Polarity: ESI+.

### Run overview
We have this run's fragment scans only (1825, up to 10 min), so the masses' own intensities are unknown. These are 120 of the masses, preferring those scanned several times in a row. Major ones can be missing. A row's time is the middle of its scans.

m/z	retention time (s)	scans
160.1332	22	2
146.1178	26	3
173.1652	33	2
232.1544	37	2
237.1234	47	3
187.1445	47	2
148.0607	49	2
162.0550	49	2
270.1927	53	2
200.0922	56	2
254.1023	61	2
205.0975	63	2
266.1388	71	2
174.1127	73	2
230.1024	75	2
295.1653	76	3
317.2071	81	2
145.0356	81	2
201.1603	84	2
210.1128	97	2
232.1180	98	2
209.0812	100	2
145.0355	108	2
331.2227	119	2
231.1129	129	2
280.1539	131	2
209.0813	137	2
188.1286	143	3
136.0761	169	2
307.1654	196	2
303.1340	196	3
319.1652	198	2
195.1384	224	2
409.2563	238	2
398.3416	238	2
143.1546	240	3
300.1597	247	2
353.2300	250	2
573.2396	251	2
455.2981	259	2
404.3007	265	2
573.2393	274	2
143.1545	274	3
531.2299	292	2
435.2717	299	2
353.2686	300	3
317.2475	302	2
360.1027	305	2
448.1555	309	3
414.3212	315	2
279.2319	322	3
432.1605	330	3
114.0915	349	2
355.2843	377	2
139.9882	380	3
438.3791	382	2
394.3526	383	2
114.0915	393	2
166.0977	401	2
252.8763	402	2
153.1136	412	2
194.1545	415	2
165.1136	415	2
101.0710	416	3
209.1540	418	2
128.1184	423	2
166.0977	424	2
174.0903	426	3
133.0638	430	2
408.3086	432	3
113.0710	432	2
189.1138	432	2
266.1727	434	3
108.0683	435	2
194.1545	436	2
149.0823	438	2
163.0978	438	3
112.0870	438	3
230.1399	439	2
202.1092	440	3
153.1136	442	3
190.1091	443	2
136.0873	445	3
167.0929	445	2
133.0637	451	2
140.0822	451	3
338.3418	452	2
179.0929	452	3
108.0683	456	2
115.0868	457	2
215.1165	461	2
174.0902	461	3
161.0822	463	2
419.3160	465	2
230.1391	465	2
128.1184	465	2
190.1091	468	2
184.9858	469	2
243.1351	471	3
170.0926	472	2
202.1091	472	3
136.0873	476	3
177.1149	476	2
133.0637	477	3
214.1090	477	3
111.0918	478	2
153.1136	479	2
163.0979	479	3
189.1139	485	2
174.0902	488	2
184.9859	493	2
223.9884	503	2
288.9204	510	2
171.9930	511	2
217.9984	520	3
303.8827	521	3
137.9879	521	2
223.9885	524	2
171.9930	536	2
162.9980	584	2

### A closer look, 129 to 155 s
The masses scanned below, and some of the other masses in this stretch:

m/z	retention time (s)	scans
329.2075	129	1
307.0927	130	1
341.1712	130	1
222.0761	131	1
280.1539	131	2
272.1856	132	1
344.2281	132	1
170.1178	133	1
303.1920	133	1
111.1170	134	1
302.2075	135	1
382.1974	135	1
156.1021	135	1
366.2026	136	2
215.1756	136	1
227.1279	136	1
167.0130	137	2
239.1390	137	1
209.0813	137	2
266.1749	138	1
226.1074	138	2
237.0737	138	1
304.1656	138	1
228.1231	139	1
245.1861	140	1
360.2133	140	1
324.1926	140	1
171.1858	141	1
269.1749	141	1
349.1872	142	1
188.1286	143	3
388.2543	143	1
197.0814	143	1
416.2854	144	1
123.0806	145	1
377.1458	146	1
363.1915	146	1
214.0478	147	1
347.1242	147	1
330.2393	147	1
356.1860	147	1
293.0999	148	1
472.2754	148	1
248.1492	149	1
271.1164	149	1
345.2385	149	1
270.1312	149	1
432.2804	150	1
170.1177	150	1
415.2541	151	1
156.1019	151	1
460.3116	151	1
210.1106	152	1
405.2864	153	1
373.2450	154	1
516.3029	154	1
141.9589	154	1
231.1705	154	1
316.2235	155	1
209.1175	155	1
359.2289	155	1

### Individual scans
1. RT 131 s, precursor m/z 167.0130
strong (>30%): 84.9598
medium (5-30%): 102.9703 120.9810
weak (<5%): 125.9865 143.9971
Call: Reads as inorganic or metal-containing ion.

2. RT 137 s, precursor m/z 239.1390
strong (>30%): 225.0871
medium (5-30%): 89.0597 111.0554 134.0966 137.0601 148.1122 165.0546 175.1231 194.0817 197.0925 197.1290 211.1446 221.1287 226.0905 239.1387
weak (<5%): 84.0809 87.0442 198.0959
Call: The ion is C12H19N2O3+.
Peaks:
- 84.0809: C5H10N+
- 87.0442: C4H7O2+
- 111.0554: C5H7N2O+
- 134.0966: C9H12N+
- 137.0601: C8H9O2+
- 148.1122: C10H14N+ (C2H5NO3 lost)
- 165.0546: C9H9O3+ (C3H10N2 lost)
- 175.1231: C11H15N2+ (CH2O2 + H2O lost)
- 194.0817: C10H12NO3+ (C2H7N lost)
- 197.0925: C9H13N2O3+ (C3H6 lost)
- 197.1290: C10H17N2O2+ (C2H2O lost)
- 211.1446: C11H19N2O2+ (CO lost)
- 221.1287: C12H17N2O2+ (H2O lost)
- 239.1387: C12H19N2O3+ precursor

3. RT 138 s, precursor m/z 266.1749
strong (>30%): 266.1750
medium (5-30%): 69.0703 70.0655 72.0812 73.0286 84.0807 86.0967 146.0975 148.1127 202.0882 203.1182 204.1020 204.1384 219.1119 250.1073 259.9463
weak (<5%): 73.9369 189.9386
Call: Best ion formula, uncertain: C15H24NO3+.
Peaks:
- 69.0703: C5H9+
- 70.0655: C4H8N+
- 72.0812: C4H10N+
- 73.0286: C3H5O2+
- 84.0807: C5H10N+
- 86.0967: C5H12N+
- 146.0975: C10H12N+
- 148.1127: C10H14N+
- 204.1020: C12H14NO2+
- 204.1384: C13H18NO+ (C2H6O2 lost)
- 266.1750: C15H24NO3+ precursor
Candidates for C15H23NO3 [M+H]+, with the chance of each:
- oxprenolol, C=CCOc1ccccc1OCC(O)CNC(C)C 21%
- something else 79%

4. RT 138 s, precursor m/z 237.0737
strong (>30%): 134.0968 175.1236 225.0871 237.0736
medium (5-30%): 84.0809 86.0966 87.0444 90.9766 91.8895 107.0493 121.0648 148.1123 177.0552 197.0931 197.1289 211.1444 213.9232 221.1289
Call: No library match. Formula: undetermined. Fragments with one fitting formula: 121.0648 C8H9O+, 107.0493 C7H7O+, 87.0444 C4H7O2+, 86.0966 C5H12N+, 84.0809 C5H10N+. Commonly read as 86.0966 (leucine or isoleucine immonium), 84.0809 (lysine or pipecolate immonium), though other structures fit.

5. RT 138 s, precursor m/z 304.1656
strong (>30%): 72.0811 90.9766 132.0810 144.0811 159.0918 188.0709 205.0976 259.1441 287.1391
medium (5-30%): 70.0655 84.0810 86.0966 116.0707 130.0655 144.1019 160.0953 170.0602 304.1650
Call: [M+H]+ of C16H21N3O3; probably Val-trp, CC(C)C(N)C(=O)NC(Cc1c[nH]c2ccccc12)C(=O)O or a near isomer.
Peaks:
- 70.0655: C4H8N+
- 72.0811: C4H10N+
- 84.0810: C5H10N+
- 86.0966: C5H12N+
- 116.0707: C5H10NO2+
- 130.0655: C9H8N+
- 132.0810: C9H10N+
- 144.0811: C10H10N+
- 144.1019: C7H14NO2+
- 159.0918: C10H11N2+
- 170.0602: C11H8NO+
- 188.0709: C11H10NO2+
- 205.0976: C11H13N2O2+ (C5H9NO lost)
- 259.1441: C15H19N2O2+ (CH3NO lost)
- 287.1391: C16H19N2O3+ (NH3 lost)
- 304.1650: C16H22N3O3+ precursor

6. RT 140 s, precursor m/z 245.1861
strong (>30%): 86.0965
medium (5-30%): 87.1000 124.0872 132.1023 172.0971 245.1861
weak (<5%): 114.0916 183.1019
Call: [M+H]+ of C12H24N2O3; probably Leucylleucine, CC(C)CC(N)C(=O)NC(CC(C)C)C(=O)O or a near isomer.
Peaks:
- 86.0965: C5H12N+
- 114.0916: C6H12NO+
- 132.1023: C6H14NO2+
- 172.0971: C8H14NO3+ (C4H11N lost)
- 245.1861: C12H25N2O3+ precursor
Candidates for C12H24N2O3 [M+H]+, with the chance of each:
- Leucylleucine, CC(C)CC(N)C(=O)NC(CC(C)C)C(=O)O 49%
- H-Leu-Ile-OH, CCC(C)C(NC(=O)C(N)CC(C)C)C(=O)O 5%
- H-Ile-Leu-OH, CCC(C)C(N)C(=O)NC(CC(C)C)C(=O)O 4%
- Isoleucylisoleucine, CCC(C)C(N)C(=O)NC(C(=O)O)C(C)CC 3%
- something else 39%

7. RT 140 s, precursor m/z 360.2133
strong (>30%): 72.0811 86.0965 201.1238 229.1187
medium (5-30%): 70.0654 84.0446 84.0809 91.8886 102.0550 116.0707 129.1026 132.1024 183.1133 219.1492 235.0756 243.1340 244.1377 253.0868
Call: Ion C16H30N3O6+, likely [M+H]+ of C16H29N3O6; structure open.
Peaks:
- 70.0654: C4H8N+
- 72.0811: C4H10N+
- 84.0446: C4H6NO+
- 84.0809: C5H10N+
- 86.0965: C5H12N+
- 102.0550: C4H8NO2+
- 116.0707: C5H10NO2+
- 129.1026: C6H13N2O+
- 132.1024: C6H14NO2+
- 183.1133: C9H15N2O2+
- 201.1238: C9H17N2O3+
- 219.1492: C13H19N2O+
- 229.1187: C10H17N2O4+
- 243.1340: C11H19N2O4+
Candidates for C16H29N3O6 [M+H]+, with the chance of each:
- Val-Glu-Ile, CCC(C)C(NC(=O)C(CCC(=O)O)NC(=O)C(N)C(C)C)C(=O)O 7%
- Glu-Val-Ile, CCC(C)C(NC(=O)C(NC(=O)C(N)CCC(=O)O)C(C)C)C(=O)O 3%
- something else 90%

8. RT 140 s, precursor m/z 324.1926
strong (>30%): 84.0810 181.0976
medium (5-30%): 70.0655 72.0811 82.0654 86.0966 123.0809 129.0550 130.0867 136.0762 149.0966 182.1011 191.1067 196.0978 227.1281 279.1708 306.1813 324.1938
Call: Ion C16H26N3O4+, likely [M+H]+ of C16H25N3O4; structure open. This scan alone may not settle the call.
Peaks:
- 70.0655: C4H8N+
- 72.0811: C4H10N+
- 82.0654: C5H8N+
- 84.0810: C5H10N+
- 86.0966: C5H12N+
- 123.0809: C8H11O+
- 129.0550: C6H9O3+
- 130.0867: C6H12NO2+
- 136.0762: C8H10NO+
- 149.0966: C10H13O+
- 181.0976: C9H13N2O2+
- 191.1067: C12H15O2+
- 196.0978: C10H14NO3+
- 227.1281: C12H19O4+ (C4H7N3 lost)
- 279.1708: C15H23N2O3+ (CH3NO lost)
- 306.1813: C16H24N3O3+ (H2O lost)
- 324.1938: C16H26N3O4+ precursor

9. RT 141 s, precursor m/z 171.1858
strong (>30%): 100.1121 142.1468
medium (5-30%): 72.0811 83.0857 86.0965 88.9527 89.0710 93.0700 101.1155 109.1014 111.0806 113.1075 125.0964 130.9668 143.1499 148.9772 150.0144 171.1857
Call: Ion C10H23N2+, likely [M+H]+ of C10H22N2; structure open.
Peaks:
- 72.0811: C4H10N+ (C6H13N lost)
- 83.0857: C6H11+ (C4H12N2 lost)
- 86.0965: C5H12N+ (C5H11N lost)
- 93.0700: C7H9+
- 100.1121: C6H14N+ (C4H9N lost)
- 113.1075: C6H13N2+ (C4H10 lost)
- 171.1857: C10H23N2+ precursor

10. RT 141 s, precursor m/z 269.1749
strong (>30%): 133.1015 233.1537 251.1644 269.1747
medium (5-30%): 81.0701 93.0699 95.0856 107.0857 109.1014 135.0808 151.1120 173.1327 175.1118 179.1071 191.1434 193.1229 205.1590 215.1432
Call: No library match. Formula: undetermined. Mass differences fit H2O to 251.1644, 2 H2O to 233.1537, 3 H2O to 215.1432, CH2O2 + H2O to 205.1590. Fragments with one fitting formula: 151.1120 C10H15O+, 135.0808 C9H11O+, 133.1015 C10H13+, 109.1014 C8H13+, 107.0857 C8H11+, 95.0856 C7H11+, 93.0699 C7H9+, 81.0701 C6H9+.

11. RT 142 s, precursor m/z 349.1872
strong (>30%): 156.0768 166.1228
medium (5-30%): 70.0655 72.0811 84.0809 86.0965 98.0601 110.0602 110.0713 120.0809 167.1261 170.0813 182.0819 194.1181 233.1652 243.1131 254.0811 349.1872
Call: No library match. Formula candidates: C17H25N4O4+ 0.86. If right, neutral C17H24N4O4, [M+H]+. If C17H25N4O4+: assigned ions: 243.1131 C14H15N2O2+, 233.1652 C14H21N2O+, 194.1181 C11H16NO2+, 182.0819 C9H12NO3+, 170.0813 C8H12NO3+, 166.1228 C10H16NO+, 156.0768 C6H10N3O2+, 120.0809 C8H10N+, 110.0713 C5H8N3+, 110.0602 C6H8NO+, 98.0601 C5H8NO+, 86.0965 C5H12N+, 84.0809 C5H10N+, 72.0811 C4H10N+, 70.0655 C4H8N+.

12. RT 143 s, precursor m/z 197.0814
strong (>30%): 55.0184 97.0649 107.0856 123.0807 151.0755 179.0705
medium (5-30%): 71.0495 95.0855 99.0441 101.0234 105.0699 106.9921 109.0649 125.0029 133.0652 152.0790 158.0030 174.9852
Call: Ion C10H13O4+, likely [M+H]+ of C10H12O4; structure open.
Peaks:
- 55.0184: C3H3O+
- 71.0495: C4H7O+
- 95.0855: C7H11+
- 97.0649: C6H9O+
- 99.0441: C5H7O2+ (C5H6O2 lost)
- 101.0234: C4H5O3+ (C6H8O lost)
- 105.0699: C8H9+ (C2H4O4 lost)
- 107.0856: C8H11+ (C2H2O4 lost)
- 109.0649: C7H9O+ (C3H4O3 lost)
- 123.0807: C8H11O+ (C2H2O3 lost)
- 133.0652: C9H9O+ (CH2O2 + H2O lost)
- 151.0755: C9H11O2+ (CH2O2 lost)
- 179.0705: C10H11O3+ (H2O lost)
Candidates for C10H12O4 [M+H]+, with the chance of each:
- Cantharidin, CC12C(=O)OC(=O)C1(C)C1CCC2O1 48%
- 4-(2,5-dimethylfuran-3-yl)-4-oxobutanoic acid, Cc1cc(C(=O)CCC(=O)O)c(C)o1 5%
- 5-methyl-5-[(E)-(2-oxooxolan-3-ylidene)methyl]oxolan-2-one, CC1(C=C2CCOC2=O)CCC(=O)O1 4%
- something else 43%

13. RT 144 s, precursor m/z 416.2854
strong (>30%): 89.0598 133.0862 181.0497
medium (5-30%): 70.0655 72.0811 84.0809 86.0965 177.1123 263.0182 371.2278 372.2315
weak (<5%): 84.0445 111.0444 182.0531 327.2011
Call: Best ion formula, uncertain: C18H42NO9+. This scan alone may not settle the call.
Peaks:
- 89.0598: C4H9O2+
- 111.0444: C6H7O2+
- 133.0862: C6H13O3+
- 177.1123: C8H17O4+
- 181.0497: C9H9O4+
- 327.2011: C14H31O8+ (C4H11NO lost)
- 371.2278: C16H35O9+ (C2H7N lost)

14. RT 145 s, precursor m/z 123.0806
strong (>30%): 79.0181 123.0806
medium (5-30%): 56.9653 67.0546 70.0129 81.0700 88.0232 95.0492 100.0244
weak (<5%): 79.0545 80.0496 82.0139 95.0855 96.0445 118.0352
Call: Ion C8H11O+, likely [M+H]+ of C8H10O; structure open.
Peaks:
- 67.0546: C5H7+ (C3H4O lost)
- 79.0181: C5H3O+ (C3H8 lost)
- 79.0545: C6H7+ (C2H4O lost)
- 81.0700: C6H9+ (C2H2O lost)
- 95.0492: C6H7O+ (C2H4 lost)
- 95.0855: C7H11+ (CO lost)
- 123.0806: C8H11O+ precursor

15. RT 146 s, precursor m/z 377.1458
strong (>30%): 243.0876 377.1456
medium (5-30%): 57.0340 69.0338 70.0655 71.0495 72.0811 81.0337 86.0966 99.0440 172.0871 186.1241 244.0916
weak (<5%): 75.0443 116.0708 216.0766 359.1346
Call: [M+H]+ of C17H20N4O6. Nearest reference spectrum Riboflavin, Cc1cc2nc3c(O)nc(=O)nc-3n(CC(O)C(O)C(O)CO)c2cc1C; the fit is partial, so an isomer is as likely.
Peaks:
- 57.0340: C3H5O+
- 69.0338: C4H5O+
- 71.0495: C4H7O+
- 75.0443: C3H7O2+
- 81.0337: C5H5O+
- 99.0440: C5H7O2+
- 172.0871: C10H10N3+
- 216.0766: C11H10N3O2+
- 359.1346: C17H19N4O5+ (H2O lost)
- 377.1456: C17H21N4O6+ precursor

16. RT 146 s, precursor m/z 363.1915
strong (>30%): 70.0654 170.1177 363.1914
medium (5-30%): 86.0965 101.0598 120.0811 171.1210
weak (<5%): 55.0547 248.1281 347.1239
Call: Ion C19H27N2O5+, likely [M+H]+ of C19H26N2O5; structure open. Likely class: Carboxylic acids and derivatives.
Peaks:
- 55.0547: C4H7+
- 70.0654: C4H8N+
- 86.0965: C5H12N+
- 101.0598: C5H9O2+
- 120.0811: C8H10N+
- 170.1177: C9H16NO2+
- 248.1281: C14H18NO3+
- 363.1914: C19H27N2O5+ precursor

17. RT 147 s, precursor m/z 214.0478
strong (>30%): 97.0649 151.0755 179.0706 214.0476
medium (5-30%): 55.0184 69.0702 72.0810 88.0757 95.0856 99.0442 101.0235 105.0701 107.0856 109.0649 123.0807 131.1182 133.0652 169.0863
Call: Best ion formula, uncertain: C10H9NNaO3+. The call may need more than this one scan. Some main peaks are unassigned, so the spectrum may be mixed.

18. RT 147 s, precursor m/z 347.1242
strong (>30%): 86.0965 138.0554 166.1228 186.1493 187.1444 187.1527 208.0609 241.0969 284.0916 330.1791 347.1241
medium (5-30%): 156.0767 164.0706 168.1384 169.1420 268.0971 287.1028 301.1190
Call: Best ion formula, uncertain: C17H19N2O6+. This scan alone may not settle the call.
Peaks:
- 86.0965: C5H12N+
- 138.0554: C7H8NO2+
- 164.0706: C9H10NO2+
- 208.0609: C10H10NO4+
- 241.0969: C14H13N2O2+
- 268.0971: C16H14NO3+ (CH5NO3 lost)
- 284.0916: C16H14NO4+ (CH5NO2 lost)
- 287.1028: C15H15N2O4+ (C2H4O2 lost)
- 301.1190: C16H17N2O4+ (CH2O2 lost)
- 347.1241: C17H19N2O6+ precursor

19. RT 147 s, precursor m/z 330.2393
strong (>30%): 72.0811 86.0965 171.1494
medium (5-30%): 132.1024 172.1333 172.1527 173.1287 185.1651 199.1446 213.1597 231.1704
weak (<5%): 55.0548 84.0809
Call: Ion C16H32N3O4+, likely [M+H]+ of C16H31N3O4; structure open.
Peaks:
- 55.0548: C4H7+
- 72.0811: C4H10N+
- 84.0809: C5H10N+
- 86.0965: C5H12N+
- 132.1024: C6H14NO2+
- 171.1494: C9H19N2O+
- 172.1333: C9H18NO2+
- 173.1287: C8H17N2O2+
- 185.1651: C10H21N2O+
- 199.1446: C10H19N2O2+
- 213.1597: C11H21N2O2+
- 231.1704: C11H23N2O3+ (C5H9NO lost)
Candidates for C16H31N3O4 [M+H]+, with the chance of each:
- Val-Val-Leu, CC(C)CC(NC(=O)C(NC(=O)C(N)C(C)C)C(C)C)C(=O)O 29%
- Val-Val-Ile, CCC(C)C(NC(=O)C(NC(=O)C(N)C(C)C)C(C)C)C(=O)O 18%
- something else 53%

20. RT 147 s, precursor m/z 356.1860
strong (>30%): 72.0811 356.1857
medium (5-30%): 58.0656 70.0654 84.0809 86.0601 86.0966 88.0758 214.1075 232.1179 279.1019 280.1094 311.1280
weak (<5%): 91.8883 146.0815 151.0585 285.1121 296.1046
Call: The ion is C21H26NO4+.
Peaks:
- 58.0656: C3H8N+
- 70.0654: C4H8N+
- 72.0811: C4H10N+
- 84.0809: C5H10N+
- 86.0601: C4H8NO+
- 86.0966: C5H12N+
- 88.0758: C4H10NO+
- 146.0815: C6H12NO3+
- 214.1075: C10H16NO4+
- 279.1019: C18H15O3+
- 280.1094: C18H16O3+•
- 285.1121: C17H17O4+ (C4H9N lost)
- 311.1280: C19H19O4+ (C2H7N lost)
- 356.1857: C21H26NO4+ precursor

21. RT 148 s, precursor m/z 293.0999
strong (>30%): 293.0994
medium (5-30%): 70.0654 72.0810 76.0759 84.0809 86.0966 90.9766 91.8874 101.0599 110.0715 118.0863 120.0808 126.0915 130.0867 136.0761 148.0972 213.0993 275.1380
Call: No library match. Formula: undetermined. Fragments with one fitting formula: 148.0972 C6H14NO3+, 136.0761 C8H10NO+, 130.0867 C6H12NO2+, 126.0915 C7H12NO+, 120.0808 C8H10N+, 118.0863 C5H12NO2+, 110.0715 C5H8N3+, 101.0599 C5H9O2+, 86.0966 C5H12N+, 84.0809 C5H10N+, 76.0759 C3H10NO+, 72.0810 C4H10N+, 70.0654 C4H8N+. Commonly read as 136.0761 (tyrosine immonium), 120.0808 (phenylalanine immonium), 110.0715 (histidine immonium), though other structures fit.

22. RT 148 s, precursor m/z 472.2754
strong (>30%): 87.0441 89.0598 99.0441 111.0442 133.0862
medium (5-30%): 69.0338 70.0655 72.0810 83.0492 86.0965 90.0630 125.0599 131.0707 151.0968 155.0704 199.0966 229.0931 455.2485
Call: The ion is C20H42NO11+.
Peaks:
- 69.0338: C4H5O+
- 83.0492: C5H7O+
- 87.0441: C4H7O2+
- 89.0598: C4H9O2+
- 99.0441: C5H7O2+
- 111.0442: C6H7O2+
- 125.0599: C7H9O2+
- 131.0707: C6H11O3+
- 133.0862: C6H13O3+
- 151.0968: C6H15O4+
- 155.0704: C8H11O3+
- 199.0966: C10H15O4+
- 229.0931: C7H17O8+
- 455.2485: C20H39O11+ (NH3 lost)

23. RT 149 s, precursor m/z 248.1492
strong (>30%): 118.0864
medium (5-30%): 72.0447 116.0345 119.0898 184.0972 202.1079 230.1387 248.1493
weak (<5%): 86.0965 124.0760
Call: [M+H]+ of C11H21NO5, probably CCOC(=O)CCNC(=O)C(O)C(C)(C)CO. Likely class: Carboxylic acids and derivatives.
Peaks:
- 72.0447: C3H6NO+
- 86.0965: C5H12N+
- 116.0345: C4H6NO3+
- 118.0864: C5H12NO2+ (*NCCC(=O)OCC)
- 124.0760: C7H10NO+
- 184.0972: C9H14NO3+
- 202.1079: C9H16NO4+ (C2H6O lost)
- 230.1387: C11H20NO4+ (H2O lost)
- 248.1493: C11H22NO5+ precursor
Candidates for C11H21NO5 [M+H]+, with the chance of each:
- CCOC(=O)CCNC(=O)C(O)C(C)(C)CO 74%
- something else 26%

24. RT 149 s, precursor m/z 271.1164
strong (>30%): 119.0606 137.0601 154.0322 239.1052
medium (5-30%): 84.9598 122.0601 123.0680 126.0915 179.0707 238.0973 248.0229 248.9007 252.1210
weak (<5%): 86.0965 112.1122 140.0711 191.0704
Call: Best ion formula, uncertain: C13H19O6+. This scan alone may not settle the call.

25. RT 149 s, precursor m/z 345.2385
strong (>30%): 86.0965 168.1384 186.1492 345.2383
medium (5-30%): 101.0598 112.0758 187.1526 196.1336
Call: Ion C17H33N2O5+, likely [M+H]+ of C17H32N2O5; structure open. Likely class: Carboxylic acids and derivatives.
Peaks:
- 86.0965: C5H12N+
- 101.0598: C5H9O2+
- 112.0758: C6H10NO+
- 168.1384: C10H18NO+
- 186.1492: C10H20NO2+
- 196.1336: C11H18NO2+
- 345.2383: C17H33N2O5+ precursor

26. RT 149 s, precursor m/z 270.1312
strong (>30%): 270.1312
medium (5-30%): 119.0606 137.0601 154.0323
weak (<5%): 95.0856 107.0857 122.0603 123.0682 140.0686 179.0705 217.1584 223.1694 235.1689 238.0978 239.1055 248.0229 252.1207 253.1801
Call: Elutes with scan 23, and together they fit one molecule, C11H21NO5, as [M+H]+ there and [M+Na]+ here. The ion is then C11H21NNaO5+.

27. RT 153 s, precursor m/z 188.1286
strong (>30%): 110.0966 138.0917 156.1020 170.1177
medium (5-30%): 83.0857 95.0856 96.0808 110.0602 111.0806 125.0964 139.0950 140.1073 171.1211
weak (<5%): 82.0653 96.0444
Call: Ion C9H18NO3+, likely [M+H]+ of C9H17NO3; structure open.
Peaks:
- 82.0653: C5H8N+
- 83.0857: C6H11+
- 95.0856: C7H11+ (C2H7NO3 lost)
- 96.0444: C5H6NO+
- 96.0808: C6H10N+ (C3H8O3 lost)
- 110.0602: C6H8NO+
- 110.0966: C7H12N+ (C2H6O3 lost)
- 111.0806: C7H11O+ (C2H7NO2 lost)
- 125.0964: C8H13O+ (CH5NO2 lost)
- 138.0917: C8H12NO+
- 140.1073: C8H14NO+ (CH4O2 lost)
- 156.1020: C8H14NO2+ (CH4O lost)
- 170.1177: C9H16NO2+ (H2O lost)

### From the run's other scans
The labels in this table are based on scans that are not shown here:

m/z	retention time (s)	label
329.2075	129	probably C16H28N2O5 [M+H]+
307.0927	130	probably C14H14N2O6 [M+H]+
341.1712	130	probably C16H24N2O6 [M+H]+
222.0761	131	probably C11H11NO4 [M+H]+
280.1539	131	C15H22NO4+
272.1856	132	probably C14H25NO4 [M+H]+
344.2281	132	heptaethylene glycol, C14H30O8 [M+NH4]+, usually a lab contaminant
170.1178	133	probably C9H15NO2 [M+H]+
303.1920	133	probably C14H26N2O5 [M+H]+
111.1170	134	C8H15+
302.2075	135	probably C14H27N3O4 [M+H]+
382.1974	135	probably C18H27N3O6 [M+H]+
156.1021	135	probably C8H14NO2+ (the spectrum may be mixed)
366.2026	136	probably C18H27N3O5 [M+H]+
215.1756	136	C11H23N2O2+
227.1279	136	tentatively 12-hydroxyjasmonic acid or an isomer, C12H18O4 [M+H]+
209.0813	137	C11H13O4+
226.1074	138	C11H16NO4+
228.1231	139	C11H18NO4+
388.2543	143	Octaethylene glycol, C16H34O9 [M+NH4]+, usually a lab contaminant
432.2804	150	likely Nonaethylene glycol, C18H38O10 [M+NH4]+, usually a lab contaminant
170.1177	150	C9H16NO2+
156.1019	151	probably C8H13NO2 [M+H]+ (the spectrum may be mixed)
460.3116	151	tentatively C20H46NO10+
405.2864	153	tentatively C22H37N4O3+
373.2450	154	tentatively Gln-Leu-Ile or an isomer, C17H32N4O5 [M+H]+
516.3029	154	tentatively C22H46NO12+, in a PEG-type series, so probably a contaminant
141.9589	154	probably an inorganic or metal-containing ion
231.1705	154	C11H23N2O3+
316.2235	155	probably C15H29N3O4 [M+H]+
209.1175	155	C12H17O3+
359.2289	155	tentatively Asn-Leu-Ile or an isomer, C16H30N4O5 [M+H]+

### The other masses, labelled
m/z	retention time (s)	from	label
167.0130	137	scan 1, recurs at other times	probably an inorganic or metal-containing ion (perhaps background, or a peak's tail)
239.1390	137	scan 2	C12H19N2O3+
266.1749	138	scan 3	tentatively C15H24NO3+
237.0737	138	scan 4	unknown
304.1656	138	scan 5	likely Val-trp or an isomer, C16H21N3O3 [M+H]+
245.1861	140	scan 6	likely Leucylleucine or an isomer, C12H24N2O3 [M+H]+
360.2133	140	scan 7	probably C16H29N3O6 [M+H]+
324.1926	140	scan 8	probably C16H25N3O4 [M+H]+
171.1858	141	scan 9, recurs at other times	probably C10H22N2 [M+H]+ (perhaps background, or a peak's tail)
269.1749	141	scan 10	unknown
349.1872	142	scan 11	unknown
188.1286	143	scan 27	probably C9H17NO3 [M+H]+
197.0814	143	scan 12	probably C10H12O4 [M+H]+
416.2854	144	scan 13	tentatively C18H42NO9+
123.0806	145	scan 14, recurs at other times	probably C8H10O [M+H]+ (perhaps background, or a peak's tail)
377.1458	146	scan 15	tentatively Riboflavin or an isomer, C17H20N4O6 [M+H]+
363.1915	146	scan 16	probably C19H26N2O5 [M+H]+
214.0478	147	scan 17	tentatively C10H9NNaO3+ (the spectrum may be mixed)
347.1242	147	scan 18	tentatively C17H19N2O6+
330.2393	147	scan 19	probably C16H31N3O4 [M+H]+
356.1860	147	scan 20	C21H26NO4+
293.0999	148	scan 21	unknown
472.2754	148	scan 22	C20H42NO11+, in a PEG-type series, so probably a contaminant
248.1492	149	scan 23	likely CCOC(=O)CCNC(=O)C(O)C(C)(C)CO, C11H21NO5 [M+H]+
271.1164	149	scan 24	tentatively C13H19O6+
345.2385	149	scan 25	probably C17H32N2O5 [M+H]+
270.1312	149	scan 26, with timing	probably [M+Na]+ of the molecule that gives 248.1492 (likely CCOC(=O)CCNC(=O)C(O)C(C)(C)CO)
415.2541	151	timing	probably [M+H]+ of the molecule that gives 432.2804 (likely Nonaethylene glycol), usually a lab contaminant
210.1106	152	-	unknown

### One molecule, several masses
- At 149 s, 2 masses probably come from one molecule, likely CCOC(=O)CCNC(=O)C(O)C(C)(C)CO (C11H21NO5): 248.1492 [M+H]+ and 270.1312 [M+Na]+.
- At 150 s, 2 masses probably come from one molecule, likely Nonaethylene glycol (C18H38O10), usually a lab contaminant: 432.2804 [M+NH4]+ and 415.2541 [M+H]+.